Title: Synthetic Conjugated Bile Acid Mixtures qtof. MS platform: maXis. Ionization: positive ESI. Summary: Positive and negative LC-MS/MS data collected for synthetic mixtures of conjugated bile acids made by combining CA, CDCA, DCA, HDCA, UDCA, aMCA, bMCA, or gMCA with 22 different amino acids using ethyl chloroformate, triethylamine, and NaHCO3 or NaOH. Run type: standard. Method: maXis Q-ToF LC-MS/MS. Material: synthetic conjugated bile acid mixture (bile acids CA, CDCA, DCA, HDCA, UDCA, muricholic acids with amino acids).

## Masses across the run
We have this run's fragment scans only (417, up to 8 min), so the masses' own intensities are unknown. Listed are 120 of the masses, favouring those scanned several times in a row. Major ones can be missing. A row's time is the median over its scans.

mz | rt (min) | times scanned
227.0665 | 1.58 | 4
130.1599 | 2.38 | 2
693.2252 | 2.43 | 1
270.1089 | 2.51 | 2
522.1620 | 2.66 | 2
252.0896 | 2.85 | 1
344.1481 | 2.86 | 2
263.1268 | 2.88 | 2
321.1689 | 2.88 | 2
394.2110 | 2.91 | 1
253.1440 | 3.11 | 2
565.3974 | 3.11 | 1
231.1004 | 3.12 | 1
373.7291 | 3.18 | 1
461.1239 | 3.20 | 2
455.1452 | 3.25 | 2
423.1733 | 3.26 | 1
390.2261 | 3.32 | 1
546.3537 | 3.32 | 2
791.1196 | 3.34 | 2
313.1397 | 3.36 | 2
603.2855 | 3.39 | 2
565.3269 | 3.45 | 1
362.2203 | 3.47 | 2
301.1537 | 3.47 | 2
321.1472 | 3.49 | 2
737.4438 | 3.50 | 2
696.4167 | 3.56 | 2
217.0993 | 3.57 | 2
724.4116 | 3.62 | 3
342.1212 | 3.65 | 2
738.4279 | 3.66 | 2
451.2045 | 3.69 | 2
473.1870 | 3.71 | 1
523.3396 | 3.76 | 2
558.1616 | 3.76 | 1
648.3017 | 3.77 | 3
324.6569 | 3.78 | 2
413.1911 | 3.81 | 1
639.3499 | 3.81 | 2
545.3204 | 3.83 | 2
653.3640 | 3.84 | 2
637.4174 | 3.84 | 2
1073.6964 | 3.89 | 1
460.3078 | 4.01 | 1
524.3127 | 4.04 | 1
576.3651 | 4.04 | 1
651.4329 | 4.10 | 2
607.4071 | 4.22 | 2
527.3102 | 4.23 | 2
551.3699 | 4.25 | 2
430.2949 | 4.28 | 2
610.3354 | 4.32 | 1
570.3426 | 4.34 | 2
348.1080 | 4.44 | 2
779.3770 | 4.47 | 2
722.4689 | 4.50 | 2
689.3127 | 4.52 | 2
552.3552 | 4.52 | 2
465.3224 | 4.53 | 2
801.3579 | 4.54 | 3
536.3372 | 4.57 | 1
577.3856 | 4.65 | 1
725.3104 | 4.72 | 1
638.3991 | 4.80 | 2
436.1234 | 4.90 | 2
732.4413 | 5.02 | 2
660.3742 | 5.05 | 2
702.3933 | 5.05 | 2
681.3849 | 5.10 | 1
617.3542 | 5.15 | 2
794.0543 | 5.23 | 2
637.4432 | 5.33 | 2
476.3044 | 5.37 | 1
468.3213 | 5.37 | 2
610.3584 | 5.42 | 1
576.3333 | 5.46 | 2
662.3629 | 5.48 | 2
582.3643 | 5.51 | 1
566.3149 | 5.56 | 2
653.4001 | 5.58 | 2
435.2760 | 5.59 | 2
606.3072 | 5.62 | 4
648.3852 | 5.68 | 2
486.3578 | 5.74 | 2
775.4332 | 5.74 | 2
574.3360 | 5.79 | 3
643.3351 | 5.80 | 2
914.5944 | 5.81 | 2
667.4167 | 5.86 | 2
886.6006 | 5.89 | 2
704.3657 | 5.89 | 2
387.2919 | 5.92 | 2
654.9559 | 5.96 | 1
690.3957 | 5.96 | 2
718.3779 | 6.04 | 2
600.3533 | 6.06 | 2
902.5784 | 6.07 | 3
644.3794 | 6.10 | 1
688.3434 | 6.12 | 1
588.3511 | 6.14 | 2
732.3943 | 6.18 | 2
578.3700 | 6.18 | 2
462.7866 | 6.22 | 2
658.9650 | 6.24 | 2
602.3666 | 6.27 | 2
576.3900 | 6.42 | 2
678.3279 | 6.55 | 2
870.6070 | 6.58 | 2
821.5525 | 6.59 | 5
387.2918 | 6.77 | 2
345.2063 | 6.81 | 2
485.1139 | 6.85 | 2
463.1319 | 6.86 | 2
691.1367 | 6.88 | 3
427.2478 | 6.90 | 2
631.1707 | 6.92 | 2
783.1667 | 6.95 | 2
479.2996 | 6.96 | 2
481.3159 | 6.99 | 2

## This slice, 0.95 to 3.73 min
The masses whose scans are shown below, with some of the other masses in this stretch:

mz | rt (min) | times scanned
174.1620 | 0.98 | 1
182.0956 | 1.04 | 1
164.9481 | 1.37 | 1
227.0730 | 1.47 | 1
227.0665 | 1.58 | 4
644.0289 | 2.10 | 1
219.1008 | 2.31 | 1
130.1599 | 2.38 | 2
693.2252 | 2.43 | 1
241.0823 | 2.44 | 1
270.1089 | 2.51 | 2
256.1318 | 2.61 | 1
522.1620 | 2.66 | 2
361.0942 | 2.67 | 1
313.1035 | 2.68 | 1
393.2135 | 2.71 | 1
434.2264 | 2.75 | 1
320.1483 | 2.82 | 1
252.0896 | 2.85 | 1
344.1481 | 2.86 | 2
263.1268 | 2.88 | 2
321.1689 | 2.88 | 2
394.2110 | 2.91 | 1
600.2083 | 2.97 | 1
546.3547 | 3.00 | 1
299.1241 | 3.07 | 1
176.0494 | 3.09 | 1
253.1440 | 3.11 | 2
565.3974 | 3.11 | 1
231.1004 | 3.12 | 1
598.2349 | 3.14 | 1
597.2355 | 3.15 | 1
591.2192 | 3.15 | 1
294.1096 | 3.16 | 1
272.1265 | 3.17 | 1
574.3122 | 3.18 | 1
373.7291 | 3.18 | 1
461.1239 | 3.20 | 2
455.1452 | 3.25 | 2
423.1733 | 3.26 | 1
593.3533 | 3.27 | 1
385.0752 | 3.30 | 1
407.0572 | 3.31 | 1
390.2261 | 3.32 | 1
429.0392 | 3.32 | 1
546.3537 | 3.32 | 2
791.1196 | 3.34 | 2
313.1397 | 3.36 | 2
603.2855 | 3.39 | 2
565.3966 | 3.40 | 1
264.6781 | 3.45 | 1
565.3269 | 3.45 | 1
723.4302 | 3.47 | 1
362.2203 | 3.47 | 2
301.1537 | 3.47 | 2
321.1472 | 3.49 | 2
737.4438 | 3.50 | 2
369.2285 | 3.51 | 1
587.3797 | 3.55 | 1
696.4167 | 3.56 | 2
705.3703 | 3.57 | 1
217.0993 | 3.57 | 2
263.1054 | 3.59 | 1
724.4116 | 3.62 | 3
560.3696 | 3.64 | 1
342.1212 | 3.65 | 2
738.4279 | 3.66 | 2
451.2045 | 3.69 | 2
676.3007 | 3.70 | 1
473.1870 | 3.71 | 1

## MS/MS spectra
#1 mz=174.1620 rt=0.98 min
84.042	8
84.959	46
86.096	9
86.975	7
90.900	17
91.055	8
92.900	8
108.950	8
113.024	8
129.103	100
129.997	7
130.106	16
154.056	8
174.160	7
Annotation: No confident match or formula.

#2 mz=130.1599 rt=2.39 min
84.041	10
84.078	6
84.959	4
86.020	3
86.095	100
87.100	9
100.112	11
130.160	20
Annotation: Ion formula C8H20N+; adduct and structure open. A better scan would help confirm this.

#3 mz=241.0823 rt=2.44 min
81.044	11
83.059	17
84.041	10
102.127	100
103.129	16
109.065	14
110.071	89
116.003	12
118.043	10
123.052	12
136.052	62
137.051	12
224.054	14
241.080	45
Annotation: No annotation.

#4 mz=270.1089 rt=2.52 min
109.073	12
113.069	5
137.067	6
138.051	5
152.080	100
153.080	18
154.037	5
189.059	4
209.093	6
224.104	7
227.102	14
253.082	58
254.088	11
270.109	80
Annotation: Ion formula probably C9H17N3NaO5+. A better scan would help confirm this.
Peak assignments:
  113.069: C3H10N2NaO+
  152.080: C5H11N3NaO+
  224.104: C8H15N3NaO3+
  227.102: C8H16N2NaO4+
  253.082: C9H14N2NaO5+
  270.109: precursor

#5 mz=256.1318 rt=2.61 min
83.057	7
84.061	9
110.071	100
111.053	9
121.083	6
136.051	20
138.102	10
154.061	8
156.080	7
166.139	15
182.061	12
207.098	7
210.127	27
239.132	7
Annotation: Precursor loses CH2O2 to 210.127. Candidate ion formulas, none certain: C11H18N3O4+, score 0.13.

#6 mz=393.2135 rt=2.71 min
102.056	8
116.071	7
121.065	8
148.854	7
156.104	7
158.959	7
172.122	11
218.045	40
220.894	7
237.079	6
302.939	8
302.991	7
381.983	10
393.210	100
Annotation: By mass alone: 116.071 C5H10NO2+, 102.056 C4H8NO2+.

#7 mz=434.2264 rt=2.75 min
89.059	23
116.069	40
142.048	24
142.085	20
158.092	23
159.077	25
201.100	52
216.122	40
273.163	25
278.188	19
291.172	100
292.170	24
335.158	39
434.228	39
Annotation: By mass alone: 89.059 C4H9O2+. Often a marker: 89.059 (polyethylene glycol unit); isomers are possible.

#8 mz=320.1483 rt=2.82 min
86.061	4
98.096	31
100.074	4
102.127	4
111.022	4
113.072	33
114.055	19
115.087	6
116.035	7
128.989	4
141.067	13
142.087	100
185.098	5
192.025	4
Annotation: By mass alone: 116.035 C4H6NO3+, 115.087 C5H11N2O+, 113.072 C5H9N2O+, 98.096 C6H12N+.

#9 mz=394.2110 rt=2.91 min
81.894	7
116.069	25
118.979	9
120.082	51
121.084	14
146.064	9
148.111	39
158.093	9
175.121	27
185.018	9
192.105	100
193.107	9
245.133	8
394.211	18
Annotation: By mass alone: 120.082 C8H10N+. Often a marker: 120.082 (phenylalanine immonium); isomers are possible.

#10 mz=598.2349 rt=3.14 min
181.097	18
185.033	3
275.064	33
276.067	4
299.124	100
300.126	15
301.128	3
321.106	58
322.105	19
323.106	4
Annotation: Candidate ion formulas, none certain: C24H40NO16+, score 0.40.

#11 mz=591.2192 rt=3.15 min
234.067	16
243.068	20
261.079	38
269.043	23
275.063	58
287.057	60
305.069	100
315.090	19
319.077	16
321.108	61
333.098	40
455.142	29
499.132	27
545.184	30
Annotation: Precursor loses C2H6O to 545.184. Candidate ion formulas, none certain: C28H35N2O12+, score 0.10.

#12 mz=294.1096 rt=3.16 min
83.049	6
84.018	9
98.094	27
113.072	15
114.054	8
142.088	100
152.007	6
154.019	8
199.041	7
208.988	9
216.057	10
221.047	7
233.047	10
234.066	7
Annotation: By mass alone: 142.088 C7H12NO2+, 113.072 C5H9N2O+. Candidate ion formulas, none certain: C13H16N3O5+, score 0.39.

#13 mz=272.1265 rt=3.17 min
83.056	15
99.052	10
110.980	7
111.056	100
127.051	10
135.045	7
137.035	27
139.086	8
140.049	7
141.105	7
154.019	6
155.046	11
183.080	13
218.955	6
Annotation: Ion formula probably C11H18N3O5+. A better scan would help confirm this.
Peak assignments:
  111.056: C5H7N2O+
  127.051: C5H7N2O2+
  135.045: C8H7O2+
  137.035: C6H5N2O2+
  155.046: C6H7N2O3+

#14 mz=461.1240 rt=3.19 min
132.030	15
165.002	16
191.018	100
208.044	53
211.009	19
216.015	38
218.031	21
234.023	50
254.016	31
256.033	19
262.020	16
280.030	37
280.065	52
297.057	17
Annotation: Candidate ion formulas, none certain: C18H25N2O10S+, score 0.16.

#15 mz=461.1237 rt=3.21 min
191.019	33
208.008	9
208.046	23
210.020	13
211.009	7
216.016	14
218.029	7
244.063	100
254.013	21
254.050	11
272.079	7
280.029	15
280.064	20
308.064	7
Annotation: Candidate ion formulas, none certain: C18H25N2O10S+, score 0.16.

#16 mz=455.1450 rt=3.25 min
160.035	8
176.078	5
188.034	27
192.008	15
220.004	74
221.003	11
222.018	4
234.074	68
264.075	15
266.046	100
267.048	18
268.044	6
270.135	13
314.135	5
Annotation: Unknown.

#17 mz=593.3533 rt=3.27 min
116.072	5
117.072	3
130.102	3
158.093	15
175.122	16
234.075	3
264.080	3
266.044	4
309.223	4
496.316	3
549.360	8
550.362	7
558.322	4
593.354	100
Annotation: Precursor loses H2O + NH3 to 558.322. By mass alone: 116.072 C5H10NO2+.

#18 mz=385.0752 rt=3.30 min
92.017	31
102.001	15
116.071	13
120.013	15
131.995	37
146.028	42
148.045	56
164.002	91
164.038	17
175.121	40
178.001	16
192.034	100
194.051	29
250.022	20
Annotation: Likely CCOC(=O)NC(CSSCC(NC(=O)OCC)C(=O)O)C(=O)O (C12H20N2O8S2, [M+H]+).
Ranked candidates for C12H20N2O8S2 [M+H]+:
  CCOC(=O)NC(CSSCC(NC(=O)OCC)C(=O)O)C(=O)O (0.71)
  none of these (0.29)
Peak assignments:
  92.017: C2H6NOS+
  102.001: C3H4NOS+
  116.071: C5H10NO2+
  120.013: C3H6NO2S+
  131.995: C4H6NS2+
  146.028: C5H8NO2S+
  148.045: C5H10NO2S+
  164.002: C4H6NO4S+
  164.038: C5H10NO3S+
  192.034: C6H10NO4S+
  194.051: C6H12NO4S+
  250.022: C8H12NO4S2+

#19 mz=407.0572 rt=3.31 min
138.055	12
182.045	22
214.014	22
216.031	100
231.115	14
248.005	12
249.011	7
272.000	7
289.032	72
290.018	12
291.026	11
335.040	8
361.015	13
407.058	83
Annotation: Comes out with scan 18, and the two masses fit one molecule, C12H20N2O8S2, as [M+H]+ there and [M+Na]+ here. [M+Na]+ of C12H20N2O8S2; best candidate, uncertain: CCOC(=O)NC(CSSCC(NC(=O)OCC)C(=O)O)C(=O)O. Likely class: Carboxylic acids and derivatives. This ion alone may not settle the call.
Peak assignments:
  249.011: C5H13O7S2+
  290.018: C10H12NO5S2+
  361.015: C10H14N2NaO7S2+
  407.058: precursor

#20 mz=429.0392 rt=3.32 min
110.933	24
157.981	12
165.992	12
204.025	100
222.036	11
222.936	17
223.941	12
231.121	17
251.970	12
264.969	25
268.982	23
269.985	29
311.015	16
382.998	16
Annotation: Elutes with scan 18, and the two masses fit one molecule, C12H20N2O8S2, as [M+H]+ there and [M+2Na-H]+ here. From this scan alone: Precursor loses C2H6O to 382.998.

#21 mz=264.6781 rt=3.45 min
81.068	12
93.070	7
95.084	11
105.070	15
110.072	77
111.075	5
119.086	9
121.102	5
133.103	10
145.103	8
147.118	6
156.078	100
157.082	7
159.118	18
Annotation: Not annotated.

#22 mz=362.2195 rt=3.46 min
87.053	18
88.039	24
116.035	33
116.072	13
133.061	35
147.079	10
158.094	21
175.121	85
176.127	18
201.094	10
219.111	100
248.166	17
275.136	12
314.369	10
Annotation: By mass alone: 116.072 C5H10NO2+, 116.035 C4H6NO3+, 88.039 C3H6NO2+.

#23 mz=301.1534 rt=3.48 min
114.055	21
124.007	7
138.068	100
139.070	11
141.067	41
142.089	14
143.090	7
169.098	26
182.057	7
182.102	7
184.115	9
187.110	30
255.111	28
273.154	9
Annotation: Precursor loses C2H6O to 255.111.

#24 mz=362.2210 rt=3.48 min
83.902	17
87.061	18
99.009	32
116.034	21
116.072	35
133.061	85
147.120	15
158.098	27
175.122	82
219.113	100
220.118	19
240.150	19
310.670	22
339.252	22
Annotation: By mass alone: 158.098 C11H12N+, 116.072 C5H10NO2+, 116.034 C4H6NO3+, 99.009 C4H3O3+.

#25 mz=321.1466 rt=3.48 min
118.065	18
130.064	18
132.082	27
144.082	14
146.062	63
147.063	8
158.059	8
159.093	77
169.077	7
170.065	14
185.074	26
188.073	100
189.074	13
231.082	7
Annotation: Ion formula probably C16H21N2O5+.
Peak assignments:
  118.065: C8H8N+
  132.082: C9H10N+
  144.082: C10H10N+
  146.062: C9H8NO+
  159.093: C10H11N2+
  169.077: C11H9N2+
  185.074: C11H9N2O+
  188.073: C11H10NO2+

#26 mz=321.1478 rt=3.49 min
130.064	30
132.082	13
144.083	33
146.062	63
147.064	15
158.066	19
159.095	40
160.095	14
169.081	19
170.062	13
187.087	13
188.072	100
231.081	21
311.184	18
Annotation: Ion formula probably C16H21N2O5+. A better scan would help confirm this.
Peak assignments:
  132.082: C9H10N+
  146.062: C9H8NO+
  170.062: C11H8NO+
  187.087: C11H11N2O+
  188.072: C11H10NO2+

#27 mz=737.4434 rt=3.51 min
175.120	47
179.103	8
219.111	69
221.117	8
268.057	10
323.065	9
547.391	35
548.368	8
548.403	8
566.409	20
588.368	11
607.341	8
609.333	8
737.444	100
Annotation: Unknown.

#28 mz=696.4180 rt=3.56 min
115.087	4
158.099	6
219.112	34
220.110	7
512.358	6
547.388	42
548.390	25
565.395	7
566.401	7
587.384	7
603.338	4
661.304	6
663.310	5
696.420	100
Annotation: By mass alone: 158.099 C11H12N+, 115.087 C5H11N2O+.

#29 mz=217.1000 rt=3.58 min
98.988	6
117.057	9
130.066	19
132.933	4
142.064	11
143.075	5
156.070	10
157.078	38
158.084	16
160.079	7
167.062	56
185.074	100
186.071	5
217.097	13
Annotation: Precursor loses CH4O to 185.074. By mass alone: 130.066 C9H8N+. Often a marker: 130.066 (indole methylene); isomers are possible.

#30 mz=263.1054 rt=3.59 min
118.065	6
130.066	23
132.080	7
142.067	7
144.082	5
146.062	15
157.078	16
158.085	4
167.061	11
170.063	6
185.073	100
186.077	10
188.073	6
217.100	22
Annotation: [M+H]+ of C13H14N2O4; best candidate, uncertain: 3-(1H-indol-3-yl)-2-(methoxycarbonylamino)propanoic acid, COC(=O)NC(Cc1c[nH]c2ccccc12)C(=O)O.
Ranked candidates for C13H14N2O4 [M+H]+:
  3-(1H-indol-3-yl)-2-(methoxycarbonylamino)propanoic acid, COC(=O)NC(Cc1c[nH]c2ccccc12)C(=O)O (0.59)
  none of these (0.41)
Peak assignments:
  118.065: C8H8N+
  130.066: C9H8N+
  142.067: C10H8N+
  144.082: C10H10N+
  146.062: C9H8NO+
  157.078: C10H9N2+
  167.061: C11H7N2+
  170.063: C11H8NO+
  185.073: C11H9N2O+
  188.073: C11H10NO2+
  217.100: C12H13N2O2+

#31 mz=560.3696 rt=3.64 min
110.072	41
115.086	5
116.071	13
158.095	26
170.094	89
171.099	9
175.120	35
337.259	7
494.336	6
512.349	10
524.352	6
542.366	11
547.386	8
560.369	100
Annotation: Likely formula C31H49N3O6 ([M+H]+, ion C31H50N3O6+). Likely class: Steroids and steroid derivatives. A better scan would help confirm this.
Ranked candidates for C31H49N3O6 [M+H]+:
  COC(=O)C(Cc1cnc[nH]1)NC(=O)CCC(C)C1CCC2C3C(O)C(O)C4CC(O)CCC4(C)C3CCC12C (in silico) (0.13)
  CC(CCC(=O)O)C1CCC2C3C(O)CC4CC(NC(Cc5cncn5C)C(=O)O)CCC4(C)C3CC(O)C12C (0.05)
  COC(=O)C(Cc1cnc[nH]1)NC(=O)CCC(C)C1CCC2C3C(O)CC4CC(O)CCC4(C)C3CC(O)C12C (in silico) (0.04)
  none of these (0.78)
Peak assignments:
  110.072: C5H8N3+
  116.071: C5H10NO2+
  170.094: C7H12N3O2+
  337.259: C17H37O6+
  512.349: C30H46N3O4+
  524.352: C31H46N3O4+
  542.366: C31H48N3O5+
  560.369: precursor

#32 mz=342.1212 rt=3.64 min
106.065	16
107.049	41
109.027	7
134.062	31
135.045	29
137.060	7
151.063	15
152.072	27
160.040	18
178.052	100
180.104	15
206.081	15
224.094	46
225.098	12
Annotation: Likely formula C15H19NO8 ([M+H]+, ion C15H20NO8+).
Peak assignments:
  106.065: C7H8N+
  107.049: C7H7O+
  134.062: C8H8NO+
  135.045: C8H7O2+
  137.060: C8H9O2+
  152.072: C8H10NO2+
  160.040: C9H6NO2+
  178.052: C9H8NO3+
  180.104: C10H14NO2+
  206.081: C11H12NO3+
  224.094: C11H14NO4+

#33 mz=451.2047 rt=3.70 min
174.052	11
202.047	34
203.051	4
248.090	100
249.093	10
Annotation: Candidate ion formulas, none certain: C26H31N2O3S+, score 0.13.

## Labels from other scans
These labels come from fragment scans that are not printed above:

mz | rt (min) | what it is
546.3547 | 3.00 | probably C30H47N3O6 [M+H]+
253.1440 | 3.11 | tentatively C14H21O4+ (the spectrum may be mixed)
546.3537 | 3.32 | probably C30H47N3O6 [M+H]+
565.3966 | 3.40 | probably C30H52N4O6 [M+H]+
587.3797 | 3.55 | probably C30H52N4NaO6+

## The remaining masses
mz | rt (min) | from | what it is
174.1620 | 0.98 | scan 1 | unassigned
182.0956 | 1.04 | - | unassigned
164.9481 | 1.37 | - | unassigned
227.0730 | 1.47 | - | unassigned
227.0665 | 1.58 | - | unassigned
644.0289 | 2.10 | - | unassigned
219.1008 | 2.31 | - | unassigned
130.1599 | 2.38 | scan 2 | probably C8H20N+
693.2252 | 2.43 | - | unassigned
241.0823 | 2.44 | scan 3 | unassigned
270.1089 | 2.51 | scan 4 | tentatively C9H17N3NaO5+
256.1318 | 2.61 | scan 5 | unassigned
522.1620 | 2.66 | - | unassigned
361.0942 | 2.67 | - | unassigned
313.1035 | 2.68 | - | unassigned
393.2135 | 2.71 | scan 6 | unassigned
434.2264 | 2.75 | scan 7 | unassigned
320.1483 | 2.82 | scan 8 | unassigned
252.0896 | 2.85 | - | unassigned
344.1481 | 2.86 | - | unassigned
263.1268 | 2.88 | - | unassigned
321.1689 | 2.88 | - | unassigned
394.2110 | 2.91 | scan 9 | unassigned
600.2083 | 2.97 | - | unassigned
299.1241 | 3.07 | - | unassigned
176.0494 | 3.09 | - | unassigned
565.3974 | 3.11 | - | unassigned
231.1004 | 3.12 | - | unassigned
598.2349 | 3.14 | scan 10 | unassigned
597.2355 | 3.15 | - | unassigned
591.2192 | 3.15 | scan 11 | unassigned
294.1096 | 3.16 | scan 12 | unassigned
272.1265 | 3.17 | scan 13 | tentatively C11H18N3O5+
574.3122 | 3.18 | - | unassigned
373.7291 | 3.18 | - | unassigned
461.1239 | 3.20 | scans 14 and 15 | unassigned
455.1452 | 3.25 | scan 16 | unassigned
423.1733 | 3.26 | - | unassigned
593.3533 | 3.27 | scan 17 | unassigned
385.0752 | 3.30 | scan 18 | likely CCOC(=O)NC(CSSCC(NC(=O)OCC)C(=O)O)C(=O)O, C12H20N2O8S2 [M+H]+
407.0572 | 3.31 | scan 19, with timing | probably [M+Na]+ of the molecule that gives 385.0752 (likely CCOC(=O)NC(CSSCC(NC(=O)OCC)C(=O)O)C(=O)O)
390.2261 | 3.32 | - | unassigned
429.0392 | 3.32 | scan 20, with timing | probably [M+2Na-H]+ of the molecule that gives 385.0752 (likely CCOC(=O)NC(CSSCC(NC(=O)OCC)C(=O)O)C(=O)O)
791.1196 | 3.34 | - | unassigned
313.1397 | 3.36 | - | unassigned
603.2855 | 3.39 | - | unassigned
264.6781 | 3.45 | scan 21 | unassigned
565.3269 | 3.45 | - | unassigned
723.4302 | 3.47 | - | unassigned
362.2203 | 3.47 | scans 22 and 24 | unassigned
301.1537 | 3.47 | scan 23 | unassigned
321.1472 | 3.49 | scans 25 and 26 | tentatively C16H21N2O5+
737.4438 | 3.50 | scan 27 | unassigned
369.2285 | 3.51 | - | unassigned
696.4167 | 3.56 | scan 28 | unassigned
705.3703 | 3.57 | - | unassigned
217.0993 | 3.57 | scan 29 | unassigned
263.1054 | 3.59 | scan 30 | tentatively 3-(1H-indol-3-yl)-2-(methoxycarbonylamino)propanoic acid, C13H14N2O4 [M+H]+
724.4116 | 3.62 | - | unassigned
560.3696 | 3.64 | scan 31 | probably C31H49N3O6 [M+H]+
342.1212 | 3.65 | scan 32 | probably C15H19NO8 [M+H]+
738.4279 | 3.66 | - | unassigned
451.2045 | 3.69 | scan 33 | unassigned
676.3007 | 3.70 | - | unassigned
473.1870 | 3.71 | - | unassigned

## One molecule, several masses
- At 3.30 min, 3 masses probably come from one molecule, likely CCOC(=O)NC(CSSCC(NC(=O)OCC)C(=O)O)C(=O)O (C12H20N2O8S2): 385.0752 [M+H]+, 407.0572 [M+Na]+ and 429.0392 [M+2Na-H]+.